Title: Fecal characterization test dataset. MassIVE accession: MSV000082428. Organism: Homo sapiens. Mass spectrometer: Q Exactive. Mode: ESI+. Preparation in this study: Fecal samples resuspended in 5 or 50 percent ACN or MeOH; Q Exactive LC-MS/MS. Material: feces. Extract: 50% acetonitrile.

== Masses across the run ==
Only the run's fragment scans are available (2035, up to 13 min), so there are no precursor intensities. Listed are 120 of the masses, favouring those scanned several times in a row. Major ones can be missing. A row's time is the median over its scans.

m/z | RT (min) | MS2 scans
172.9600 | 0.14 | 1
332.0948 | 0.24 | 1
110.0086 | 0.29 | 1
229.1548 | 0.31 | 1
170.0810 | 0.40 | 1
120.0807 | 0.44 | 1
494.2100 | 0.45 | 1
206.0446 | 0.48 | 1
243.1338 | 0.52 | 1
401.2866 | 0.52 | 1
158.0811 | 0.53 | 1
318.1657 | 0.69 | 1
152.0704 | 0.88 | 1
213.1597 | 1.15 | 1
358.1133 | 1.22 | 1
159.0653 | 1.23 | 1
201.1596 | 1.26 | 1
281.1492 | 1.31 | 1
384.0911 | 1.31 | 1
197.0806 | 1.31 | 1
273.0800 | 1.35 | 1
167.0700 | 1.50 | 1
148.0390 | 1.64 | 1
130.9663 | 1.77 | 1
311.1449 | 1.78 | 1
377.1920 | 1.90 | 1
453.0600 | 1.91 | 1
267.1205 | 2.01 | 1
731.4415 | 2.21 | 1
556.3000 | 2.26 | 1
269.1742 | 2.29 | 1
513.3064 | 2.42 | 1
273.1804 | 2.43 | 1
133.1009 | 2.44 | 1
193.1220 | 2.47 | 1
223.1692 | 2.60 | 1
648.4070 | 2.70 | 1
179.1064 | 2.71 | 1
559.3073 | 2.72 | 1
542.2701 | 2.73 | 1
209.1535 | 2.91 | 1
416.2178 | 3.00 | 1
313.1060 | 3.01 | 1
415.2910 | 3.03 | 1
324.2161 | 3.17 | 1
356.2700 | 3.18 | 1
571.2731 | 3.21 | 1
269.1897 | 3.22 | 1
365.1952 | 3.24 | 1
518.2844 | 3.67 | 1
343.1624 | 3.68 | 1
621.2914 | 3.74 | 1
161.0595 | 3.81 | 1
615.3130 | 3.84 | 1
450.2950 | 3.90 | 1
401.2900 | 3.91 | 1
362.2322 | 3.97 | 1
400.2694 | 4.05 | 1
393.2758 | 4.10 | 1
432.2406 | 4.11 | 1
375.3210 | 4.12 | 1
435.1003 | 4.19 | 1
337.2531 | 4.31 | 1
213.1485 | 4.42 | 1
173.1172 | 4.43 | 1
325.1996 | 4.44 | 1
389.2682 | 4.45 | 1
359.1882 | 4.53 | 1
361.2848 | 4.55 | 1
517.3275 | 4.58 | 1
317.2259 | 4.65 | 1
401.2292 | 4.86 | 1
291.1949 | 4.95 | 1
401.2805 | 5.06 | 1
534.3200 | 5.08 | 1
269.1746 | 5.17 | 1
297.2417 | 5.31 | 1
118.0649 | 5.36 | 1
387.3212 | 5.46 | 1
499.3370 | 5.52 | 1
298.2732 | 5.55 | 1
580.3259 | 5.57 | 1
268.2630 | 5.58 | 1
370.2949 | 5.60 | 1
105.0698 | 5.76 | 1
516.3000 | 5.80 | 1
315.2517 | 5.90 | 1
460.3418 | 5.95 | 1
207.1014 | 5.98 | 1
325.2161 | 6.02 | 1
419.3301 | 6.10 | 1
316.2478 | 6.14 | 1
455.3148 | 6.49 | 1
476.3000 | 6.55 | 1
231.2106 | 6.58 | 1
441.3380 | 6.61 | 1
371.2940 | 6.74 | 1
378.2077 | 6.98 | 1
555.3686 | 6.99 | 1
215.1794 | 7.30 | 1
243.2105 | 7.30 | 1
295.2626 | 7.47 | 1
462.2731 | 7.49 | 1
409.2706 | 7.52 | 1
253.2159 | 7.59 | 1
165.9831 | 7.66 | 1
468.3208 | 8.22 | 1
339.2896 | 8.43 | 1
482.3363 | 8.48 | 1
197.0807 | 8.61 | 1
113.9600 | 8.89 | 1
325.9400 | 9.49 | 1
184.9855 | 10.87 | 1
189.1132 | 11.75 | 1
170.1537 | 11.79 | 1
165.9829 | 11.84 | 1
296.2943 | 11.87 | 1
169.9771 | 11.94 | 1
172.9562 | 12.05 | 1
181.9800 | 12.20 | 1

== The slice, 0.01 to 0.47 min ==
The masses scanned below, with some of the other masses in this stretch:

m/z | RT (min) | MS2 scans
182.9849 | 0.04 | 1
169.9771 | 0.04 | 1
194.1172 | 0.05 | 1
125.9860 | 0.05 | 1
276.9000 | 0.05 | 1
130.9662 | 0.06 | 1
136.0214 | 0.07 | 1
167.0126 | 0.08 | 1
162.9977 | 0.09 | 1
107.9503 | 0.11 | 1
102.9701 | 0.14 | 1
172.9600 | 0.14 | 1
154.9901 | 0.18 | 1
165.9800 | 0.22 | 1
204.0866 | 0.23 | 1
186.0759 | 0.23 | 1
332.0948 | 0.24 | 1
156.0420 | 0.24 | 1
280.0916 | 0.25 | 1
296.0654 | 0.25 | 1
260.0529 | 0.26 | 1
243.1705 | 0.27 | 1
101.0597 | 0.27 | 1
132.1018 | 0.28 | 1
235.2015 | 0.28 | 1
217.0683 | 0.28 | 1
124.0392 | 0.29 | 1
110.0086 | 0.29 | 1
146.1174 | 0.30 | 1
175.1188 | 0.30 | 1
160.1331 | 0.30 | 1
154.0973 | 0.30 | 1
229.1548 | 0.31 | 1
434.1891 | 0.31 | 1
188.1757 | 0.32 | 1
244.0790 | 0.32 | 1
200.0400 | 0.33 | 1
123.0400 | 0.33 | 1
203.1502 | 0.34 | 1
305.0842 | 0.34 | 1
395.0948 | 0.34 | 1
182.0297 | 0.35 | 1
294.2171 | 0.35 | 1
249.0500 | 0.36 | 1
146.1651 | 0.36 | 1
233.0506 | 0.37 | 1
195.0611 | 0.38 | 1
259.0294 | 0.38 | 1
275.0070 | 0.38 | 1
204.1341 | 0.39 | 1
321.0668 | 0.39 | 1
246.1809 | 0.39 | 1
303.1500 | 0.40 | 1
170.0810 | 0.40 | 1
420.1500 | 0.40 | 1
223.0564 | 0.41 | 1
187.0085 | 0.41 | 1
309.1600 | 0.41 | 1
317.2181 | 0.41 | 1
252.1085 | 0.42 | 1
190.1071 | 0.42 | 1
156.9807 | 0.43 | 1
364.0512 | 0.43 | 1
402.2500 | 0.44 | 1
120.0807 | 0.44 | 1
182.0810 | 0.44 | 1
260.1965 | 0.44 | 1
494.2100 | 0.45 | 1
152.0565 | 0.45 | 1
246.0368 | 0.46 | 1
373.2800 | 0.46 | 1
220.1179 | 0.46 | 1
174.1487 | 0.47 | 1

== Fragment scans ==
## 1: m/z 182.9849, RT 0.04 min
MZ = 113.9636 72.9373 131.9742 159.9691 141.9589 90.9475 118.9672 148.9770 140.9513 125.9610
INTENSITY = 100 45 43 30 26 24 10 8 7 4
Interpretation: Likely inorganic or metal-containing ion. Estimated probability 0.80.

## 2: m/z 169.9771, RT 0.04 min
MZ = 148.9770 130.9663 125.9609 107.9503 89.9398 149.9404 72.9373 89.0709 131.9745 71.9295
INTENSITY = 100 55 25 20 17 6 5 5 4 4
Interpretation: Likely inorganic or metal-containing ion. Estimated probability 0.80.

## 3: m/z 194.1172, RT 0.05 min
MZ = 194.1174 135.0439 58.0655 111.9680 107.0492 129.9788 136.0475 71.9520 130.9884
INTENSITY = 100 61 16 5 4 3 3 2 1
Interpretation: Tentatively (4-carboxyphenyl)methyl-trimethylazanium, C[N+](C)(C)Cc1ccc(C(=O)O)cc1 or a related isomer (C11H16NO2, [M]+). Estimated probability 0.52.
Assigned peaks: 194.1174 precursor; 135.0439 C8H7O2+ (C3H9N lost); 107.0492 C7H7O+ (C4H9NO lost); 58.0655 C3H8N+
Candidates for C11H16NO2 [M]+, with the chance of each: (4-carboxyphenyl)methyl-trimethylazanium, C[N+](C)(C)Cc1ccc(C(=O)O)cc1 35%; (3-carboxyphenyl)methyl-trimethylazanium, C[N+](C)(C)Cc1cccc(C(=O)O)c1 6%; other 59%

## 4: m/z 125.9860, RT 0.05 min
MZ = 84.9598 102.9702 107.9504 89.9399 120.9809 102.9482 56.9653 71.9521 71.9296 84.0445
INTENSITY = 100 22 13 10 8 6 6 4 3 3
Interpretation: Likely inorganic or metal-containing ion. Estimated probability 0.80.

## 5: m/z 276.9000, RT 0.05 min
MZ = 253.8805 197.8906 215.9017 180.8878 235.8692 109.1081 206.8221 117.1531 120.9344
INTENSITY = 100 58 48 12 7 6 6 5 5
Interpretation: Likely inorganic or metal-containing ion. Estimated probability 0.80.

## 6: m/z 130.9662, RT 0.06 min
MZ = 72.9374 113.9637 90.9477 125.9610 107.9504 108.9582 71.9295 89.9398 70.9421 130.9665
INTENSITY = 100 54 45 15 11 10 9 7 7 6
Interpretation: Likely inorganic or metal-containing ion. Estimated probability 0.80.

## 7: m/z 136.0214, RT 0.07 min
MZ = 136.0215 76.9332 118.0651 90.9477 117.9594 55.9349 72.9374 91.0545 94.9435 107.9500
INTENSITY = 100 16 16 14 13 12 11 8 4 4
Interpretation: Likely inorganic or metal-containing ion. Estimated probability 0.80.

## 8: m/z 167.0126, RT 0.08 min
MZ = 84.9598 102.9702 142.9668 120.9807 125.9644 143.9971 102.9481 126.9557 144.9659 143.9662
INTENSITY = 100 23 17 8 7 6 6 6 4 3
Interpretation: Likely inorganic or metal-containing ion. Estimated probability 0.80.

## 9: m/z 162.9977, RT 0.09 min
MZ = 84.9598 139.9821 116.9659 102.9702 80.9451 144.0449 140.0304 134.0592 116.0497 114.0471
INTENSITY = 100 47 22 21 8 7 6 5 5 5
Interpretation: Likely inorganic or metal-containing ion. Estimated probability 0.80.

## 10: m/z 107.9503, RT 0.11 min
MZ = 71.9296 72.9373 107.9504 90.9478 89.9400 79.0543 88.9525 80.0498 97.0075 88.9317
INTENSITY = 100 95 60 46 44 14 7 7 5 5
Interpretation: Likely inorganic or metal-containing ion. Estimated probability 0.80.

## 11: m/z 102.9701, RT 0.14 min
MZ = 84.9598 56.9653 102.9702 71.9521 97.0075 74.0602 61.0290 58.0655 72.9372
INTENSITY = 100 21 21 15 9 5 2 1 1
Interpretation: Likely inorganic or metal-containing ion. Estimated probability 0.80.

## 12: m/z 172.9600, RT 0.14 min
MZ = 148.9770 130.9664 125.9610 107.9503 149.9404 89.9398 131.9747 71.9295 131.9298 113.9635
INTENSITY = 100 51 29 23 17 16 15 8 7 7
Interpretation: Likely inorganic or metal-containing ion. Estimated probability 0.80.

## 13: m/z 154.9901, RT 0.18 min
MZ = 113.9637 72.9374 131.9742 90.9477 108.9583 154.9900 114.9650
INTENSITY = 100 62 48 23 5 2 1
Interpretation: Likely inorganic or metal-containing ion. Estimated probability 0.80.

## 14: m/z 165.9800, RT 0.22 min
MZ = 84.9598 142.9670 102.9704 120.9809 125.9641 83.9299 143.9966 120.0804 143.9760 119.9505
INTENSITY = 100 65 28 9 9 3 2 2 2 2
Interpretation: Likely inorganic or metal-containing ion. Estimated probability 0.80.

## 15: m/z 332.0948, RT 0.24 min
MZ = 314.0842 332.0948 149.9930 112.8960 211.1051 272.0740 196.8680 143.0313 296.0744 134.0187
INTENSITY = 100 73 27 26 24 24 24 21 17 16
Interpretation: Likely N-acetylneuraminate, CC(=O)NC1C(O)CC(O)(C(=O)O)OC1C(O)C(O)CO or a close isomer (C11H19NO9, [M+Na]+). Estimated probability 0.80.
Assigned peaks: 332.0948 precursor; 314.0842 C11H17NNaO8+ (H2O lost); 272.0740 C9H15NNaO7+ (C2H4O2 lost); 143.0313 C4H8NaO4+
Candidates for C11H19NO9 [M+Na]+, with the chance of each: N-acetylneuraminate, CC(=O)NC1C(O)CC(O)(C(=O)O)OC1C(O)C(O)CO 34%; CC(=O)NC(O)(CC(=O)C(=O)O)CC(O)C(O)C(O)CO 7%; CC(=O)N(O)C1C(O)CC(O)(C(=O)O)OC1CC(O)CO 7%; CC(=O)NC1CC(O)(C(=O)O)OC(C(O)C(O)CO)C1O 6%; CC(=O)NC1C(O)CC(O)(C(=O)O)OC(C(O)CO)C1O 6%; other 40%

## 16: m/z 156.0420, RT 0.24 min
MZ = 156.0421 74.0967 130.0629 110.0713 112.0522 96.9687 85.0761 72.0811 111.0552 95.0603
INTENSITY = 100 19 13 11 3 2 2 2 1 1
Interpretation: Losses from the precursor: CO2 to 112.0522, C3H9N to 96.9687. Small ions: 72.0811 C4H10N+. No confident formula. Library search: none.

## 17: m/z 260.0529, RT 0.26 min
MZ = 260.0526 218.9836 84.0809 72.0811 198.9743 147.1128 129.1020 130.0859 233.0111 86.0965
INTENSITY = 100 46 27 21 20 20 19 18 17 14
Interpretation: Ion formula probably C6H15NO8P+. The call may need more than this one scan.

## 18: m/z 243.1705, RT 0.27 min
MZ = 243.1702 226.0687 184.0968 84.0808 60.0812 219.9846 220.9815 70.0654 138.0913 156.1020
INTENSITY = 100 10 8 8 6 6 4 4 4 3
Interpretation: Ion formula probably C12H23N2O3+. Estimated probability 0.78.
Assigned peaks: 243.1702 precursor; 184.0968 C9H14NO3+ (C3H9N lost); 156.1020 C8H14NO2+ (C4H9NO lost); 138.0913 C8H12NO+; 84.0808 C5H10N+; 70.0654 C4H8N+; 60.0812 C3H10N+

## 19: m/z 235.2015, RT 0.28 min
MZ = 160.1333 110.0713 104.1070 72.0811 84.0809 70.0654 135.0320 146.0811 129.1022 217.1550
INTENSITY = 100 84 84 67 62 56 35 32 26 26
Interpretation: Small ions: 160.1333 C8H18NO2+, 104.1070 C5H14NO+, 72.0811 C4H10N+. No confident formula. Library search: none.

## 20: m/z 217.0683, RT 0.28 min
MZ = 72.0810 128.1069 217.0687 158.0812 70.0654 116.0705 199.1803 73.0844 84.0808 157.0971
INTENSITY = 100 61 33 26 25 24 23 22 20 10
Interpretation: Small ions: 70.0654 C4H8N+. No confident formula. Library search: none.

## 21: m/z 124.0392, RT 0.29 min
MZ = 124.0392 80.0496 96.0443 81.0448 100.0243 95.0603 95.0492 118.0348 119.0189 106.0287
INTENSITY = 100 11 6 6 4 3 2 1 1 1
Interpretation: Likely nicotinic acid, O=C(O)c1cccnc1 (C6H5NO2, [M+H]+). Estimated probability 0.74.
Assigned peaks: 124.0392 precursor; 106.0287 C6H4NO+ (H2O lost); 96.0443 C5H6NO+ (CO lost); 80.0496 C5H6N+ (CO2 lost)
Candidates for C6H5NO2 [M+H]+, with the chance of each: nicotinic acid, O=C(O)c1cccnc1 74%; Isonicotinic acid, O=C(O)c1ccncc1 5%; other 21%

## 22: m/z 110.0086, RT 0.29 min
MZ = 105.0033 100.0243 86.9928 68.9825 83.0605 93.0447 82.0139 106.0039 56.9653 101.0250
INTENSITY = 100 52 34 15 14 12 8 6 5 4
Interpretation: Likely magnesium adduct ion: MgC3H4NO2+. Estimated probability 0.96.

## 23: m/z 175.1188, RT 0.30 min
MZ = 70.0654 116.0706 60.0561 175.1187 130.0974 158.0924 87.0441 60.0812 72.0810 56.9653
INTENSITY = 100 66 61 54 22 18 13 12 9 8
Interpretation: Level 3: C6H14N4O2 | [M+H]+ | Arginine or isomer | N=C(N)NCCCC(N)C(=O)O.
Assigned peaks: 175.1187 precursor; 158.0924 C6H12N3O2+ (NH3 lost); 130.0974 C5H12N3O+ (CH3NO lost); 116.0706 C5H10NO2+ (CH5N3 lost); 72.0810 C4H10N+; 70.0654 C4H8N+

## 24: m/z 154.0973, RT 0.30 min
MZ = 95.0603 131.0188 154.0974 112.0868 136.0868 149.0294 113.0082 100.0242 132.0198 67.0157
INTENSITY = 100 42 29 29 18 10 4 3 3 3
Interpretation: Putatively N-Acetylhistamine (C7H11N3O, [M+H]+): C(Cc1c[nH]cn1)NC(C)=O.
Assigned peaks: 154.0974 precursor; 136.0868 C7H10N3+ (H2O lost); 112.0868 C5H10N3+ (C2H2O lost); 95.0603 C5H7N2+ (C2H5NO lost)

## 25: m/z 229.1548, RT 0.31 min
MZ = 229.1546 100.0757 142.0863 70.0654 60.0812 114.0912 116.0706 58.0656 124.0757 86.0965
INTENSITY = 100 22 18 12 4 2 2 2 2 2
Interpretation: Tentatively Tmap, CC(C(=O)N1CCCC1C(=O)[O-])[N+](C)(C)C (C11H21N2O3, [M]+). Estimated probability 0.68.
Assigned peaks: 229.1546 precursor; 142.0863 C7H12NO2+ (C4H9NO lost); 124.0757 C7H10NO+; 116.0706 C5H10NO2+; 114.0912 C6H12NO+; 100.0757 C5H10NO+; 86.0965 C5H12N+; 70.0654 C4H8N+; 60.0812 C3H10N+; 58.0656 C3H8N+
Candidates for C11H20N2O3 [M]+, with the chance of each: Tmap, CC(C(=O)N1CCCC1C(=O)[O-])[N+](C)(C)C 68%; other 32%

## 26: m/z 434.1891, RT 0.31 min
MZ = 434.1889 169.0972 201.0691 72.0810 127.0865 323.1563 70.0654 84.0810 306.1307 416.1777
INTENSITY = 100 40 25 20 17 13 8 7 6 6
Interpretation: Ion C17H32N5O4S2+, likely [M+H]+ of C17H31N5O4S2; structure open. Estimated probability 0.87.
Assigned peaks: 434.1889 precursor; 416.1777 C17H30N5O3S2+ (H2O lost); 323.1563 C12H27N4O2S2+; 306.1307 C12H24N3O2S2+; 169.0972 C8H13N2O2+; 127.0865 C6H11N2O+; 84.0810 C5H10N+; 72.0810 C4H10N+; 70.0654 C4H8N+

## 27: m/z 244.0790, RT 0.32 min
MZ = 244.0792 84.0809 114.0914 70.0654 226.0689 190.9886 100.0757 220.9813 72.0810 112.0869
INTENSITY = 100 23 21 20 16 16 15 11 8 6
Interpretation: Ion C8H15NNaO6+, likely [M+Na]+ of C8H15NO6; structure open. Estimated probability 0.90.
Assigned peaks: 244.0792 precursor; 226.0689 C8H13NNaO5+ (H2O lost); 114.0914 C6H12NO+; 100.0757 C5H10NO+; 84.0809 C5H10N+; 72.0810 C4H10N+; 70.0654 C4H8N+
Candidates for C8H15NO6 [M+Na]+, with the chance of each: CN(C=O)C1C(O)OC(CO)C(O)C1O 21%; N-acetylglucosamine, CC(=O)NC1C(O)OC(CO)C(O)C1O 17%; other 62%

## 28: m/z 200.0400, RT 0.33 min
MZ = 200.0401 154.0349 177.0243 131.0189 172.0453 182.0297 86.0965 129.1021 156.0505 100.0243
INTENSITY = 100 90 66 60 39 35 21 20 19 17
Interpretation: Losses from the precursor: H2O to 182.0297, CO to 172.0453, CO2 to 156.0505, CH2O2 to 154.0349. No confident formula. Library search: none.

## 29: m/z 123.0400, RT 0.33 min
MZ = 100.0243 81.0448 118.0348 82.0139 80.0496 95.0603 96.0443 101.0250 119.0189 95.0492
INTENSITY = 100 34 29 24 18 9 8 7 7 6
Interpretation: Likely magnesium adduct ion: MgC4H7N2O+. Estimated probability 0.89.

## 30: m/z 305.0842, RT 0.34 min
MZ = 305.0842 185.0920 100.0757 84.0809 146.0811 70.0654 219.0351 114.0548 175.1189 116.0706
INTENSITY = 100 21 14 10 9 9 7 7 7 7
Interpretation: Small ions: 146.0811 C6H12NO3+, 116.0706 C5H10NO2+, 114.0548 C5H8NO2+, 100.0757 C5H10NO+, 84.0809 C5H10N+, 70.0654 C4H8N+. No confident formula. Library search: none.

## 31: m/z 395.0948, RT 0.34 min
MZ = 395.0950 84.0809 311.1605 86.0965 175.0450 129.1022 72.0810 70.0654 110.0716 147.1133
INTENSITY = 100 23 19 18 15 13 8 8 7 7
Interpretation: Small ions: 147.1133 C6H15N2O2+, 129.1022 C6H13N2O+, 110.0716 C5H8N3+, 86.0965 C5H12N+, 84.0809 C5H10N+, 72.0810 C4H10N+, 70.0654 C4H8N+. No confident formula. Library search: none.

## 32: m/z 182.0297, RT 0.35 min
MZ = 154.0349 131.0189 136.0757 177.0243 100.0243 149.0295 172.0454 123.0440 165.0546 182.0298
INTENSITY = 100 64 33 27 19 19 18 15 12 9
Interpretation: Losses from the precursor: CO to 154.0349. No confident formula. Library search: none.

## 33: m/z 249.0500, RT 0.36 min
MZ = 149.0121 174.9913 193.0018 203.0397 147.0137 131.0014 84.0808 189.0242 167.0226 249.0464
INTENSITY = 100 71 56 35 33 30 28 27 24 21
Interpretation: No confident formula. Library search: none.

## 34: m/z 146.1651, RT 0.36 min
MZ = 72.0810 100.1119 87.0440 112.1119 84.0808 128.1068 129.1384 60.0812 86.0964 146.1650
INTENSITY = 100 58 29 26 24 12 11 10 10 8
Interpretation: Tentatively spermidine, NCCCCNCCCN (C7H19N3, [M+H]+). Estimated probability 0.64.
Assigned peaks: 146.1650 precursor; 129.1384 C7H17N2+ (NH3 lost); 100.1119 C6H14N+ (CH6N2 lost); 86.0964 C5H12N+ (C2H8N2 lost); 72.0810 C4H10N+ (C3H10N2 lost); 60.0812 C3H10N+ (C4H10N2 lost)
Candidates for C7H19N3 [M+H]+, with the chance of each: spermidine, NCCCCNCCCN 64%; other 36%

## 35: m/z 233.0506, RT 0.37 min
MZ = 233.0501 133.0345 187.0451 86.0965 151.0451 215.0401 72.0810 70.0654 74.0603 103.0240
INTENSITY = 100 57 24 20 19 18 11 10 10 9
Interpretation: Losses from the precursor: H2O to 215.0401, CH2O2 to 187.0451. No confident formula. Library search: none.

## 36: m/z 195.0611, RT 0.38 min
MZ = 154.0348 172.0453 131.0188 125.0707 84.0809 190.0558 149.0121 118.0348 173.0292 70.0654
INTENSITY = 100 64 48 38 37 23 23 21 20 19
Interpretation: Small ions: 125.0707 C6H9N2O+. No confident formula. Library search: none.

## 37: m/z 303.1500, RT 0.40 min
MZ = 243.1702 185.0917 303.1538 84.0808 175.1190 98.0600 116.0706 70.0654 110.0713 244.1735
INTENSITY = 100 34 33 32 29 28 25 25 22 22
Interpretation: Small ions: 116.0706 C5H10NO2+, 110.0713 C5H8N3+, 98.0600 C5H8NO+, 84.0808 C5H10N+, 70.0654 C4H8N+. No confident formula. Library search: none.

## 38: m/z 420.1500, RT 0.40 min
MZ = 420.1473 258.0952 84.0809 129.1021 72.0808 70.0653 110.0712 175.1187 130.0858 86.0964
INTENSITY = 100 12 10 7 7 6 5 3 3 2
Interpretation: Small ions: 129.1021 C6H13N2O+, 110.0712 C5H8N3+, 86.0964 C5H12N+, 84.0809 C5H10N+, 72.0808 C4H10N+, 70.0653 C4H8N+. No confident formula. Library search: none.

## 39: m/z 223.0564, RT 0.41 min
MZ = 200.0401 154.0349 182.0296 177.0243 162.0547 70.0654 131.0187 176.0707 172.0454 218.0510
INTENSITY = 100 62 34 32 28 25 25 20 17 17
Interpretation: No confident formula. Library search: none.

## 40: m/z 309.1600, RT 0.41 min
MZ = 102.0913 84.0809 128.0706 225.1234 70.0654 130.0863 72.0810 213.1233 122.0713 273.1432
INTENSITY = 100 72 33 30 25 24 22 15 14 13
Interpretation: Small ions: 130.0863 C6H12NO2+, 128.0706 C6H10NO2+, 122.0713 C6H8N3+, 102.0913 C5H12NO+, 84.0809 C5H10N+, 72.0810 C4H10N+, 70.0654 C4H8N+. Formula candidates: C19H21N2O2+ 0.12. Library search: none.

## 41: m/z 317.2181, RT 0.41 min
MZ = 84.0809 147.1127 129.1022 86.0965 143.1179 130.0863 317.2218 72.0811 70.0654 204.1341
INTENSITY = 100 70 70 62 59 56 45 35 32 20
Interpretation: Ion C14H29N4O4+, likely [M+H]+ of C14H28N4O4; structure open. Estimated probability 0.97.
Assigned peaks: 317.2218 precursor; 204.1341 C8H18N3O3+; 147.1127 C6H15N2O2+; 143.1179 C7H15N2O+; 130.0863 C6H12NO2+; 129.1022 C6H13N2O+; 86.0965 C5H12N+; 84.0809 C5H10N+; 72.0811 C4H10N+; 70.0654 C4H8N+
Candidates for C14H28N4O4 [M+H]+, with the chance of each: leucylglycyllysine, CC(C)CC(N)C(=O)NCC(=O)NC(CCCCN)C(=O)O 9%; isoleucylglycyllysine, CCC(C)C(N)C(=O)NCC(=O)NC(CCCCN)C(=O)O 7%; glycylisoleucyllysine, CCC(C)C(NC(=O)CN)C(=O)NC(CCCCN)C(=O)O 4%; other 80%

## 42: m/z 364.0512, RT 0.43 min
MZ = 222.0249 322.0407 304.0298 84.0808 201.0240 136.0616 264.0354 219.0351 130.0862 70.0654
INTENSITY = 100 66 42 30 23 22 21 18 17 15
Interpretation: Losses from the precursor: C2H2O to 322.0407, C2H4O2 to 304.0298. Formula candidates: C9H16N3NaO9P+ 0.57; C16H15ClN3O3S+ 0.42. The first would be C9H16N3O9P as [M+Na]+. Assuming C9H16N3NaO9P+: assigned ions: 322.0407 C7H14N3NaO8P+, 304.0298 C7H12N3NaO7P+, 130.0862 C6H12NO2+, 84.0808 C5H10N+, 70.0654 C4H8N+. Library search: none.

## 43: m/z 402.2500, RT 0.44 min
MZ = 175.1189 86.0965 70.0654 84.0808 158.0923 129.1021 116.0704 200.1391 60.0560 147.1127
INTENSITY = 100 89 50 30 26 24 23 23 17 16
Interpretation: Small ions: 158.0923 C6H12N3O2+, 147.1127 C6H15N2O2+, 129.1021 C6H13N2O+, 116.0704 C5H10NO2+, 86.0965 C5H12N+, 84.0808 C5H10N+, 70.0654 C4H8N+. Formula candidates: C21H32N5O3+ 0.13. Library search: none.

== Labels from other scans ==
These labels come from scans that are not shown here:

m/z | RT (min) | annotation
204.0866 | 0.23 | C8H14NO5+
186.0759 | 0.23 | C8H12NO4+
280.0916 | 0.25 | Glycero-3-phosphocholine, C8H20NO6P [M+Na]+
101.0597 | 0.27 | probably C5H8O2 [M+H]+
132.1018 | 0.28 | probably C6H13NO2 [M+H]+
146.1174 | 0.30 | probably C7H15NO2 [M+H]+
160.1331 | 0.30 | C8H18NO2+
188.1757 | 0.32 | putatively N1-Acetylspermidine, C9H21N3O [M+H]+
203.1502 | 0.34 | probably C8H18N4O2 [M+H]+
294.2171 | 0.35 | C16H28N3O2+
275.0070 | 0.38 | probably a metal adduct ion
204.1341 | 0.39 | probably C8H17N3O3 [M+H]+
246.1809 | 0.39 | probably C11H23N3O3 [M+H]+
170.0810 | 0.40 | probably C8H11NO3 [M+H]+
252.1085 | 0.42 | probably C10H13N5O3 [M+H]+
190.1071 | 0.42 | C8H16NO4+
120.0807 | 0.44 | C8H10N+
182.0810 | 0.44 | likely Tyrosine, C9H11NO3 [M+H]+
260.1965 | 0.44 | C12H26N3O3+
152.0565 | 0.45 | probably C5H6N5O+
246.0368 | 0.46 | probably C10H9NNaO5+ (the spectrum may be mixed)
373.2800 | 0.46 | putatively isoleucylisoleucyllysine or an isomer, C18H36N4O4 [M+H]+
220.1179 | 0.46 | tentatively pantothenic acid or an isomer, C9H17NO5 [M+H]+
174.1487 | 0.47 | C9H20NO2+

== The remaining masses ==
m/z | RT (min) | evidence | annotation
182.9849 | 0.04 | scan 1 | probably an inorganic or metal-containing ion
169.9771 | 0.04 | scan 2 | probably an inorganic or metal-containing ion
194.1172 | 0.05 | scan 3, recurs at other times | tentatively (4-carboxyphenyl)methyl-trimethylazanium or an isomer, C11H16NO2 [M]+, usually a lab contaminant (perhaps background, or a peak's tail)
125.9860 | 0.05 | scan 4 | probably an inorganic or metal-containing ion
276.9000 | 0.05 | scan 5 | probably an inorganic or metal-containing ion
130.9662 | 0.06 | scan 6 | probably an inorganic or metal-containing ion
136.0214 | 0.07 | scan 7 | probably an inorganic or metal-containing ion
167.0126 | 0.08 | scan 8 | probably an inorganic or metal-containing ion
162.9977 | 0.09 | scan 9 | probably an inorganic or metal-containing ion
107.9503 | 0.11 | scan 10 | probably an inorganic or metal-containing ion
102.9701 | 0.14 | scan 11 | probably an inorganic or metal-containing ion
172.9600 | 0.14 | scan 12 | probably an inorganic or metal-containing ion
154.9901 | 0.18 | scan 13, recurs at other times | probably an inorganic or metal-containing ion (perhaps background, or a peak's tail)
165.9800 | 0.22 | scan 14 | probably an inorganic or metal-containing ion
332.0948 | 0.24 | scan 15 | likely N-acetylneuraminate or an isomer, C11H19NO9 [M+Na]+
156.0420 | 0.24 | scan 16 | not assigned
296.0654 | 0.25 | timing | probably [M+K]+ of the molecule that gives 280.0916 (Glycero-3-phosphocholine)
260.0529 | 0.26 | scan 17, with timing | tentatively C6H15NO8P+, though it may just be [M+K]+ of the molecule that gives 244.0790 (C8H15NO6)
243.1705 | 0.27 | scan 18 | tentatively C12H23N2O3+
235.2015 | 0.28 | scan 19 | not assigned
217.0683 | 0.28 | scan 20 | not assigned
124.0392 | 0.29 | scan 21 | likely nicotinic acid, C6H5NO2 [M+H]+
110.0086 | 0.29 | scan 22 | probably a magnesium adduct ion
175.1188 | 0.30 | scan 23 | tentatively Arginine or an isomer, C6H14N4O2 [M+H]+
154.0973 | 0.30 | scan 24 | putatively N-Acetylhistamine, C7H11N3O [M+H]+
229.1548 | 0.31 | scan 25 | tentatively Tmap, C11H21N2O3 [M]+
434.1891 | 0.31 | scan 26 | probably C17H31N5O4S2 [M+H]+
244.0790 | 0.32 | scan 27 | probably C8H15NO6 [M+Na]+
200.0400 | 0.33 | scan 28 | not assigned
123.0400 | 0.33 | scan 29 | probably a magnesium adduct ion
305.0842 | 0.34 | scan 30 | not assigned
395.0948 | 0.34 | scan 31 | not assigned
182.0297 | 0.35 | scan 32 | not assigned
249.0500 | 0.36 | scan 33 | not assigned
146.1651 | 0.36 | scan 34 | tentatively spermidine, C7H19N3 [M+H]+
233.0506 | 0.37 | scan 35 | not assigned
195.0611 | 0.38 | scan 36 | not assigned
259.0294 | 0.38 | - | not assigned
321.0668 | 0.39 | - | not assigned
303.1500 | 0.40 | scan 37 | not assigned
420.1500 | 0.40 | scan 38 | not assigned
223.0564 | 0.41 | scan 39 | not assigned
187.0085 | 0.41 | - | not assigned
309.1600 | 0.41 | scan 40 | not assigned
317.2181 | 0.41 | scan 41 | probably C14H28N4O4 [M+H]+
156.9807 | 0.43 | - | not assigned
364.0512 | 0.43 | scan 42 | not assigned
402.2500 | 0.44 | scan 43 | not assigned
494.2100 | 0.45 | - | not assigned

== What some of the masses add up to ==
- At 0.25 min, 2 masses probably come from one molecule, Glycero-3-phosphocholine (C8H20NO6P): 280.0916 [M+Na]+ and 296.0654 [M+K]+.